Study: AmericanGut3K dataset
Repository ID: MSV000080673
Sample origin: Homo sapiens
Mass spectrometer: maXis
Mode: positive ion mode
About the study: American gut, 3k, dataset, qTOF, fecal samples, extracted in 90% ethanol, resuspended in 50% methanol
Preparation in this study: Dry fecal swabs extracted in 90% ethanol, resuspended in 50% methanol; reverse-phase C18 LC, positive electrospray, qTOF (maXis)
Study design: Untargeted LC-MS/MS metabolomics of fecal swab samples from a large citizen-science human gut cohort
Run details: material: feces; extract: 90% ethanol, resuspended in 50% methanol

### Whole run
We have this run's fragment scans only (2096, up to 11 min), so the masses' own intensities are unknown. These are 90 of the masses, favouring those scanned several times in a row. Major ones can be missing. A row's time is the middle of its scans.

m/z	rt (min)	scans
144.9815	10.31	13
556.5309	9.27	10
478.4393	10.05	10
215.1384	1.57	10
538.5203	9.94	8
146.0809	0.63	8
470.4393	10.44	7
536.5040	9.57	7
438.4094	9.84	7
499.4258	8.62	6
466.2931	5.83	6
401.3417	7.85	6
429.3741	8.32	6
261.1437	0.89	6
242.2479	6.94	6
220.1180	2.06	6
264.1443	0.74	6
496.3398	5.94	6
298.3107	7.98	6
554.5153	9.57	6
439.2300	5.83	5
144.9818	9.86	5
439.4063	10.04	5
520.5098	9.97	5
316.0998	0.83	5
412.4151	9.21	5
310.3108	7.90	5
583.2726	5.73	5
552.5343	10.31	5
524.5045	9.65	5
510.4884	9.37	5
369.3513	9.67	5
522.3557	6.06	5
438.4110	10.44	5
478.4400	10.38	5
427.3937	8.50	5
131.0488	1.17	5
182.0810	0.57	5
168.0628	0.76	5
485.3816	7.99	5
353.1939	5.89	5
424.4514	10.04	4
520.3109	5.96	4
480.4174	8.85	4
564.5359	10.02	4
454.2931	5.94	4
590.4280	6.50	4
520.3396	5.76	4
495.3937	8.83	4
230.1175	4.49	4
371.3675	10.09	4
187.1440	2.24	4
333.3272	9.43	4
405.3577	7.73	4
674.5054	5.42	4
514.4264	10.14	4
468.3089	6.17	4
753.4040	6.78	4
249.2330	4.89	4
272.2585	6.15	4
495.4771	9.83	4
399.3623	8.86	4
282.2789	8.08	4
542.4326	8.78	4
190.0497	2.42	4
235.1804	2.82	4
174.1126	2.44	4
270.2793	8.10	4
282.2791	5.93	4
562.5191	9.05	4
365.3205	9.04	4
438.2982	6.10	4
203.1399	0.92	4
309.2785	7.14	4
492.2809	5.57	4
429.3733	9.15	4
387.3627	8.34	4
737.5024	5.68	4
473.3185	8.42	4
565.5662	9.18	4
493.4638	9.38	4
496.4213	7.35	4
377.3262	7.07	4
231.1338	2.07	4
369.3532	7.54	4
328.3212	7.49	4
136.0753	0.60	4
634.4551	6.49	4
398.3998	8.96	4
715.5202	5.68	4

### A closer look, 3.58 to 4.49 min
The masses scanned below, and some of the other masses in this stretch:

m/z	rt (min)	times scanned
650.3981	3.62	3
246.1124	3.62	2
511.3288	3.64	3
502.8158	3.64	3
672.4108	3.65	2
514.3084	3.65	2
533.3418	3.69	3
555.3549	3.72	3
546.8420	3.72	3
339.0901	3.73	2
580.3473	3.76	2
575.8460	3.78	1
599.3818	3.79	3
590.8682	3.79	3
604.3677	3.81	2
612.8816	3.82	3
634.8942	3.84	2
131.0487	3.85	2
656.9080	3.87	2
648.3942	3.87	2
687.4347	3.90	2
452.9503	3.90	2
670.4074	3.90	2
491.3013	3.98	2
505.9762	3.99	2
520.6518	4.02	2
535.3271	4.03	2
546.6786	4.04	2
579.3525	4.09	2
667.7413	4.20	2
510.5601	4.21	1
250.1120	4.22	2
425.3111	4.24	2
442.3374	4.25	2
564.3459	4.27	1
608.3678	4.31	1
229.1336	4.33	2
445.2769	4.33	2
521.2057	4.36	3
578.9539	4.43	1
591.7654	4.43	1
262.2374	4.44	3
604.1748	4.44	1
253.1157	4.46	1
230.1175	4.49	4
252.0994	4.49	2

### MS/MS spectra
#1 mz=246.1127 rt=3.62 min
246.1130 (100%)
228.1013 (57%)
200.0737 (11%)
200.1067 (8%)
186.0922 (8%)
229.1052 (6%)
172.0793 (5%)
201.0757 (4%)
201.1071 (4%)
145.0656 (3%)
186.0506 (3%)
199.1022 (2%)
Ion formula C14H16NO3+; adduct and structure open.
Assigned peaks:
- 200.1067 C13H14NO+ (CH2O2 lost)
- 228.1013 C14H14NO2+ (H2O lost)
- 246.1130 C14H16NO3+ (precursor)

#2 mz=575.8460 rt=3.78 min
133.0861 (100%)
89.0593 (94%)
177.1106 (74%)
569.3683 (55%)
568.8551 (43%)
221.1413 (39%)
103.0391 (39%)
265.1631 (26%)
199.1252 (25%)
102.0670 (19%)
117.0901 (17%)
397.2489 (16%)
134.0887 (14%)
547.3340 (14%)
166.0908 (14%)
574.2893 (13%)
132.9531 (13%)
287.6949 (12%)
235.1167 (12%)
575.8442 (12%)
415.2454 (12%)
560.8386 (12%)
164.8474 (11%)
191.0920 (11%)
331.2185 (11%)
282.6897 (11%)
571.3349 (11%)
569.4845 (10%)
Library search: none. No formula scored well. By mass alone: 103.0391 C4H7O3+, 89.0593 C4H9O2+. Commonly read as 89.0593 (polyethylene glycol unit), though other structures fit.

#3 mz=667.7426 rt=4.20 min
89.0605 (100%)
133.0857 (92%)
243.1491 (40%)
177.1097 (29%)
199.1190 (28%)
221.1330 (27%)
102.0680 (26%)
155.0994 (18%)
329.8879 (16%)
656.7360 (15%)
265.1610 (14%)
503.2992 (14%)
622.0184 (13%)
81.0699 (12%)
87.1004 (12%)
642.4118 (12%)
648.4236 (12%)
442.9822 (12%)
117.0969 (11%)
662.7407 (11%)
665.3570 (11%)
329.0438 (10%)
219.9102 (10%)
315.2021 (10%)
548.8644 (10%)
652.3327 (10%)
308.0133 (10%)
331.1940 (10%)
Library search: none. No formula scored well. By mass alone: 133.0857 C6H13O3+, 81.0699 C6H9+. Commonly read as 133.0857 (polyethylene glycol unit), though other structures fit.

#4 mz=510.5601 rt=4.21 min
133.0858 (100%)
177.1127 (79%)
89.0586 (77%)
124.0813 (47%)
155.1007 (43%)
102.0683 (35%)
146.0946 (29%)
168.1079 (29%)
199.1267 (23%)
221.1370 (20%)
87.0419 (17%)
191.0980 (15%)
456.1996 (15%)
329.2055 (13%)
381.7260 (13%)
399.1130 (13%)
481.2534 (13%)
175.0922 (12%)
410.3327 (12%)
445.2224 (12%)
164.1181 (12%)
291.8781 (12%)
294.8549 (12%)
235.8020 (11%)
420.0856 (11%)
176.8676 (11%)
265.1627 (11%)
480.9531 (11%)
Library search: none. No formula scored well. By mass alone: 164.1181 C9H14N3+, 133.0858 C6H13O3+. Commonly read as 133.0858 (polyethylene glycol unit), though other structures fit.

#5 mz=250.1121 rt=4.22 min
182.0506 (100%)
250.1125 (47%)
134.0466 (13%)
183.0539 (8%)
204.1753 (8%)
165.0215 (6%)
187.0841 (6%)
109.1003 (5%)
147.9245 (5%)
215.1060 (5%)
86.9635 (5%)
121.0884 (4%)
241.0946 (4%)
Best ion formula, uncertain: C11H16N5S+. A better scan would help confirm this.

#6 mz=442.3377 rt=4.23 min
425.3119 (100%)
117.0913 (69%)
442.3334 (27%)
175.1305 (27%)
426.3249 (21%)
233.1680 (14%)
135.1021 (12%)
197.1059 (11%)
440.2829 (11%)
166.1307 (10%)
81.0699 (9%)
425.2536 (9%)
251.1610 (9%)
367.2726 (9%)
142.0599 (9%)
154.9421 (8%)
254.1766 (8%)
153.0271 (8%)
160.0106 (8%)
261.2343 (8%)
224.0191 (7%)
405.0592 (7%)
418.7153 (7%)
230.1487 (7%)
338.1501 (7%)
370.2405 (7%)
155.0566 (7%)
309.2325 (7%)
Best ion formula, uncertain: C21H48NO8+.

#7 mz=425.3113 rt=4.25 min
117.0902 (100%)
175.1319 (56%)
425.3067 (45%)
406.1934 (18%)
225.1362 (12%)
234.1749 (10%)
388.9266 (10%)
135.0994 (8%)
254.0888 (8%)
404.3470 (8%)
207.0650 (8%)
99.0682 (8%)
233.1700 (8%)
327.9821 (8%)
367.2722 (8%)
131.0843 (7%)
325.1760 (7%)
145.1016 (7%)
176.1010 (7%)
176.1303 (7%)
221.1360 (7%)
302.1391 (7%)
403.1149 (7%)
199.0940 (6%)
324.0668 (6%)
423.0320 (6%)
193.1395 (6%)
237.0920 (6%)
Likely PPG (7), CC(O)COC(C)COC(C)COC(C)COC(C)COC(C)COC(C)CO (C21H44O8, [M+H]+). Class: Organooxygen compounds.
Chance of each structure for C21H44O8 [M+H]+:
- PPG (7), CC(O)COC(C)COC(C)COC(C)COC(C)COC(C)COC(C)CO, p=0.83
- not listed, p=0.17
Assigned peaks:
- 117.0902 C6H13O2+
- 131.0843 C10H11+
- 145.1016 C11H13+
- 175.1319 C9H19O3+
- 425.3067 C21H45O8+ (precursor)

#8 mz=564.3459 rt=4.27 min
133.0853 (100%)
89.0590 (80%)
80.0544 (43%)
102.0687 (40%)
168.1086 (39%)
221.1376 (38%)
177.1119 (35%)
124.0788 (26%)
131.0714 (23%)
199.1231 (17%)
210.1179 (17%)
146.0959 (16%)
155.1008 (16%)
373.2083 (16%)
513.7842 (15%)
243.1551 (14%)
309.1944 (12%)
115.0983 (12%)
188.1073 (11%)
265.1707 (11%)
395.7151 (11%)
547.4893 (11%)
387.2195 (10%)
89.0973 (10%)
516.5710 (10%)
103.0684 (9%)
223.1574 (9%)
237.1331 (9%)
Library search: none. No formula scored well. By mass alone: 146.0959 C10H12N+, 133.0853 C6H13O3+. Commonly read as 133.0853 (polyethylene glycol unit), though other structures fit.

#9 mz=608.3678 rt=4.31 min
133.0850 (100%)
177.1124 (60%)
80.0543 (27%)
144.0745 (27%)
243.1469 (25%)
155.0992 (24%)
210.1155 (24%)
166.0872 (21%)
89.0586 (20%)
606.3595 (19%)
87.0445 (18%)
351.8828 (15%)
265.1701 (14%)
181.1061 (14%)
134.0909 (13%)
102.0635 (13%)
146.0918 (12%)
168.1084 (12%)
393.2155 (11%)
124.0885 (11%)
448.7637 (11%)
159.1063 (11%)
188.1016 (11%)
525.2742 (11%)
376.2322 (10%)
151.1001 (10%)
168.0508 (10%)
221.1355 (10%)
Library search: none. No formula scored well. By mass alone: 146.0918 C5H12N3O2+.

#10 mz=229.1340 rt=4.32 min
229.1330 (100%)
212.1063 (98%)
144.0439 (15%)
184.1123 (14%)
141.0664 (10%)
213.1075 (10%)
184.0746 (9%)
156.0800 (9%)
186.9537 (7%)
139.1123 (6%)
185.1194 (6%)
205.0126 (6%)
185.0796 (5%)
Best ion formula, uncertain: C14H17N2O+.
Assigned peaks:
- 144.0439 C9H6NO+ (C5H11N lost)
- 156.0800 C11H10N+ (C3H7NO lost)
- 184.1123 C13H14N+ (CH3NO lost)
- 212.1063 C14H14NO+ (NH3 lost)
- 229.1330 C14H17N2O+ (precursor)

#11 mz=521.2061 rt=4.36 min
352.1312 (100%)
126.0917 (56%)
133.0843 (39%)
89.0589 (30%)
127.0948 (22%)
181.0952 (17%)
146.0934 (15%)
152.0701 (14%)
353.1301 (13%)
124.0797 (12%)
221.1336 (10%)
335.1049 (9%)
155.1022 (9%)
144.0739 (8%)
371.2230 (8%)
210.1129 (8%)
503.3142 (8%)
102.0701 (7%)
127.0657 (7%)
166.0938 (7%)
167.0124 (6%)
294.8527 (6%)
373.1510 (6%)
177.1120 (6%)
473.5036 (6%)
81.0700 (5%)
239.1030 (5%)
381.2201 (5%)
Best ion formula, uncertain: C24H33N4O7S+.
Chance of each structure for C24H32N4O7S [M+H]+:
- CCC1=C(C)CN(C(=O)NCCc2ccc(S(=O)(=O)NC(=O)NC3CCC(C(=O)O)CC3)cc2)C1=O, p=0.35
- CCC1=C(C)CN(C(=O)NCCc2ccccc2S(=O)(=O)NC(=O)NC2CCC(C(=O)O)CC2)C1=O (in silico), p=0.03
- not listed, p=0.62
Assigned peaks:
- 81.0700 C6H9+
- 126.0917 C7H12NO+
- 152.0701 C8H10NO2+
- 210.1129 C11H16NO3+
- 239.1030 C11H15N2O4+
- 335.1049 C16H19N2O4S+
- 352.1312 C16H22N3O4S+
- 353.1301 C20H21N2O2S+

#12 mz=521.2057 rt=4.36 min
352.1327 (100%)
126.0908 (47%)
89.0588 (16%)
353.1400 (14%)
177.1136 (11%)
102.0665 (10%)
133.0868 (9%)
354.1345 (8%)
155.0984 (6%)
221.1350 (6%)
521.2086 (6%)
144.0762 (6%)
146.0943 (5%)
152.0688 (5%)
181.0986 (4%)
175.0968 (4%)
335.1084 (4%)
Best ion formula, uncertain: C24H33N4O7S+.
Chance of each structure for C24H32N4O7S [M+H]+:
- CCC1=C(C)CN(C(=O)NCCc2ccc(S(=O)(=O)NC(=O)NC3CCC(C(=O)O)CC3)cc2)C1=O, p=0.35
- CCC1=C(C)CN(C(=O)NCCc2ccccc2S(=O)(=O)NC(=O)NC2CCC(C(=O)O)CC2)C1=O (in silico), p=0.03
- not listed, p=0.62
Assigned peaks:
- 102.0665 C3H8N3O+
- 126.0908 C7H12NO+
- 144.0762 C5H10N3O2+
- 221.1350 C14H21S+
- 335.1084 C21H19O2S+
- 353.1400 C18H25O5S+
- 521.2086 C24H33N4O7S+ (precursor)

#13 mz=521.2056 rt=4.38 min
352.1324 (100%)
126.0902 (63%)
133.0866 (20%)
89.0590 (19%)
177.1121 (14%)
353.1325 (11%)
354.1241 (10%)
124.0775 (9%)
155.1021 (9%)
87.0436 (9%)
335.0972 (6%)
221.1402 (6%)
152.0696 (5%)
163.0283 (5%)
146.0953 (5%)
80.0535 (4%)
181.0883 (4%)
Best ion formula, uncertain: C24H33N4O7S+.
Chance of each structure for C24H32N4O7S [M+H]+:
- CCC1=C(C)CN(C(=O)NCCc2ccc(S(=O)(=O)NC(=O)NC3CCC(C(=O)O)CC3)cc2)C1=O, p=0.35
- CCC1=C(C)CN(C(=O)NCCc2ccccc2S(=O)(=O)NC(=O)NC2CCC(C(=O)O)CC2)C1=O (in silico), p=0.03
- not listed, p=0.62
Assigned peaks:
- 87.0436 C4H7O2+
- 126.0902 C7H12NO+
- 146.0953 C10H12N+
- 152.0696 C8H10NO2+
- 181.0883 C7H17O3S+
- 335.0972 C14H15N4O6+
- 352.1324 C16H22N3O4S+
- 353.1325 C16H21N2O7+
- 354.1241 C16H22N2O5S+•

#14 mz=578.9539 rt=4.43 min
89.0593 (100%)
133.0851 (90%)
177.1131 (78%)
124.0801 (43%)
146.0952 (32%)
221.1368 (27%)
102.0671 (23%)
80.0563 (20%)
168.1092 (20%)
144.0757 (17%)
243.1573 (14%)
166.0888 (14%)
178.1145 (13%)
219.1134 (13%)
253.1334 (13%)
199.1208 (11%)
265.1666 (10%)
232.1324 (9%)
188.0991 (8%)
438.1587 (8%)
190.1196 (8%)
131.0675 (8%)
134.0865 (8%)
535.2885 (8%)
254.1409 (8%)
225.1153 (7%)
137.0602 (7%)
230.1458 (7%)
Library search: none. No formula scored well. By mass alone: 133.0851 C6H13O3+, 89.0593 C4H9O2+. Commonly read as 133.0851 (polyethylene glycol unit), 89.0593 (polyethylene glycol unit), though other structures fit.

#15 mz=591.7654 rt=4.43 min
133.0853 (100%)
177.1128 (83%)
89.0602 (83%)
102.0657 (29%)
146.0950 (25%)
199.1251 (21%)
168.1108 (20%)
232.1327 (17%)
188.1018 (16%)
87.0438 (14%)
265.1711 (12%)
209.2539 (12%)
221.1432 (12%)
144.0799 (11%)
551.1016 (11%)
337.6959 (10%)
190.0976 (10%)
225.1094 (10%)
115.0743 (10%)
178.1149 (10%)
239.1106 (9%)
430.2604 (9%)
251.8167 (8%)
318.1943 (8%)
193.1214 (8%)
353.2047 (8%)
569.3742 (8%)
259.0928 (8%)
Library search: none. No formula scored well. By mass alone: 144.0799 C10H10N+, 133.0853 C6H13O3+, 102.0657 C3H8N3O+, 87.0438 C4H7O2+. Commonly read as 133.0853 (polyethylene glycol unit), though other structures fit.

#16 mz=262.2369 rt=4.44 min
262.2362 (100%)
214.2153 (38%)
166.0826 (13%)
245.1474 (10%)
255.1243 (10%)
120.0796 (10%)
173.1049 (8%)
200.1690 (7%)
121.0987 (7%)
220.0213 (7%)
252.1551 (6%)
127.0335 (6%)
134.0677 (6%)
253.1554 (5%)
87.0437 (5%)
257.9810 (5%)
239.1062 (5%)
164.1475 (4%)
Ion formula C14H32NO3+; adduct and structure open. A better scan would help confirm this.

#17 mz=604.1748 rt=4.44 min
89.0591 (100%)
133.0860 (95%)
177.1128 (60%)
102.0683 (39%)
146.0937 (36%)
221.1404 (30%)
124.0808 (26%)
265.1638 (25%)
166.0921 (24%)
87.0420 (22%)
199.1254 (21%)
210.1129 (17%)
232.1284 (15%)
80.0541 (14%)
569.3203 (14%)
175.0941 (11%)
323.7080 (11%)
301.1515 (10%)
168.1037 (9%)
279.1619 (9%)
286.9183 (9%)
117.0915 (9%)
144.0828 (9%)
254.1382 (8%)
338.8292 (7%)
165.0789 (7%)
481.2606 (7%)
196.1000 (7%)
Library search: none. No formula scored well. By mass alone: 133.0860 C6H13O3+, 89.0591 C4H9O2+. Commonly read as 133.0860 (polyethylene glycol unit), 89.0591 (polyethylene glycol unit), though other structures fit.

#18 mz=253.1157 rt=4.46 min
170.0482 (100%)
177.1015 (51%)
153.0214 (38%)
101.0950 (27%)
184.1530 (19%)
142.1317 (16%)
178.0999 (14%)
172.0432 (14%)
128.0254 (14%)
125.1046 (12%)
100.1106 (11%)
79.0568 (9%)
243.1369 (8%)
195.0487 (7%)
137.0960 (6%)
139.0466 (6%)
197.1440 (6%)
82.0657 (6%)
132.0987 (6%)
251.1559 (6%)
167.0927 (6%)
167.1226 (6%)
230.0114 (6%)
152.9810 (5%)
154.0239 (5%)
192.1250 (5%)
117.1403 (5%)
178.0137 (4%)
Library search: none. No formula scored well.

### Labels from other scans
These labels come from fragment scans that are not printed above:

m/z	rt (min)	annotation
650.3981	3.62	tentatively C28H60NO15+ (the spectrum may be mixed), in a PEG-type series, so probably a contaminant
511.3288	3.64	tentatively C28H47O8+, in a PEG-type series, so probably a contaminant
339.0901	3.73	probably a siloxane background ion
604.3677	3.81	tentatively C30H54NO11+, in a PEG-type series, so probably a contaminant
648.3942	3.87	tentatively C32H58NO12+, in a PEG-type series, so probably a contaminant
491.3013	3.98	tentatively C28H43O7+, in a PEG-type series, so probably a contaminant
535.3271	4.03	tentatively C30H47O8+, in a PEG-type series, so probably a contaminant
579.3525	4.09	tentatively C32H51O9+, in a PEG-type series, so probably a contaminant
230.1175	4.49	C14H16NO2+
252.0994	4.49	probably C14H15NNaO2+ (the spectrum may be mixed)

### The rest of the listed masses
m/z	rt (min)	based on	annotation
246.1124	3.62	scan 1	C14H16NO3+
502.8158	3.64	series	probably a PEG-type polymer or detergent, one of a series with steps of C2H4O
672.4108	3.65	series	probably a PEG-type polymer or detergent, one of a series with steps of C2H4O
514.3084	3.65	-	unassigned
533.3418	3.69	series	probably a PEG-type polymer or detergent, one of a series with steps of C2H4O
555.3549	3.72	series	probably a PEG-type polymer or detergent, one of a series with steps of C2H4O
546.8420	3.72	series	probably a PEG-type polymer or detergent, one of a series with steps of C2H4O
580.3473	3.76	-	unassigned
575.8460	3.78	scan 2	unassigned
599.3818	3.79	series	probably a PEG-type polymer or detergent, one of a series with steps of C2H4O
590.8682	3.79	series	probably a PEG-type polymer or detergent, one of a series with steps of C2H4O
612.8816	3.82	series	probably a PEG-type polymer or detergent, one of a series with steps of C2H4O
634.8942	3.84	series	probably a PEG-type polymer or detergent, one of a series with steps of C2H4O
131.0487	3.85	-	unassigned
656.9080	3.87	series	probably a PEG-type polymer or detergent, one of a series with steps of C2H4O
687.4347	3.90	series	probably a PEG-type polymer or detergent, one of a series with steps of C2H4O
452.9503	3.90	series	probably a PEG-type polymer or detergent, one of a series with steps of C2H4O
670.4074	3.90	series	probably a PEG-type polymer or detergent, one of a series with steps of C2H4O
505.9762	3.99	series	probably a PEG-type polymer or detergent, one of a series with steps of C2H4O
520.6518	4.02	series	probably a PEG-type polymer or detergent, one of a series with steps of C2H4O
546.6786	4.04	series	probably a PEG-type polymer or detergent, one of a series with steps of C2H4O
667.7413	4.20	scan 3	unassigned
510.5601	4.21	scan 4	unassigned
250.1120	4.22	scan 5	tentatively C11H16N5S+
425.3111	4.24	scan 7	likely PPG (7), C21H44O8 [M+H]+, usually a lab contaminant
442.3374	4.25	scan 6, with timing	probably [M+NH4]+ of the molecule that gives 425.3111 (likely PPG (7)), usually a lab contaminant
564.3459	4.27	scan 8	unassigned
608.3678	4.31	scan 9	unassigned
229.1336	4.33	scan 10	tentatively C14H17N2O+
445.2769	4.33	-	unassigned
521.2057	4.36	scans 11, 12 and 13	tentatively C24H33N4O7S+
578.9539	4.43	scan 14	unassigned
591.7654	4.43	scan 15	unassigned
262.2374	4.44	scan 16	probably C14H32NO3+
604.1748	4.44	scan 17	unassigned
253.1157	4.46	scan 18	unassigned

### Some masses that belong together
- At 4.24 min, 2 masses probably come from one molecule, likely PPG (7) (C21H44O8), usually a lab contaminant: 425.3111 [M+H]+ and 442.3374 [M+NH4]+.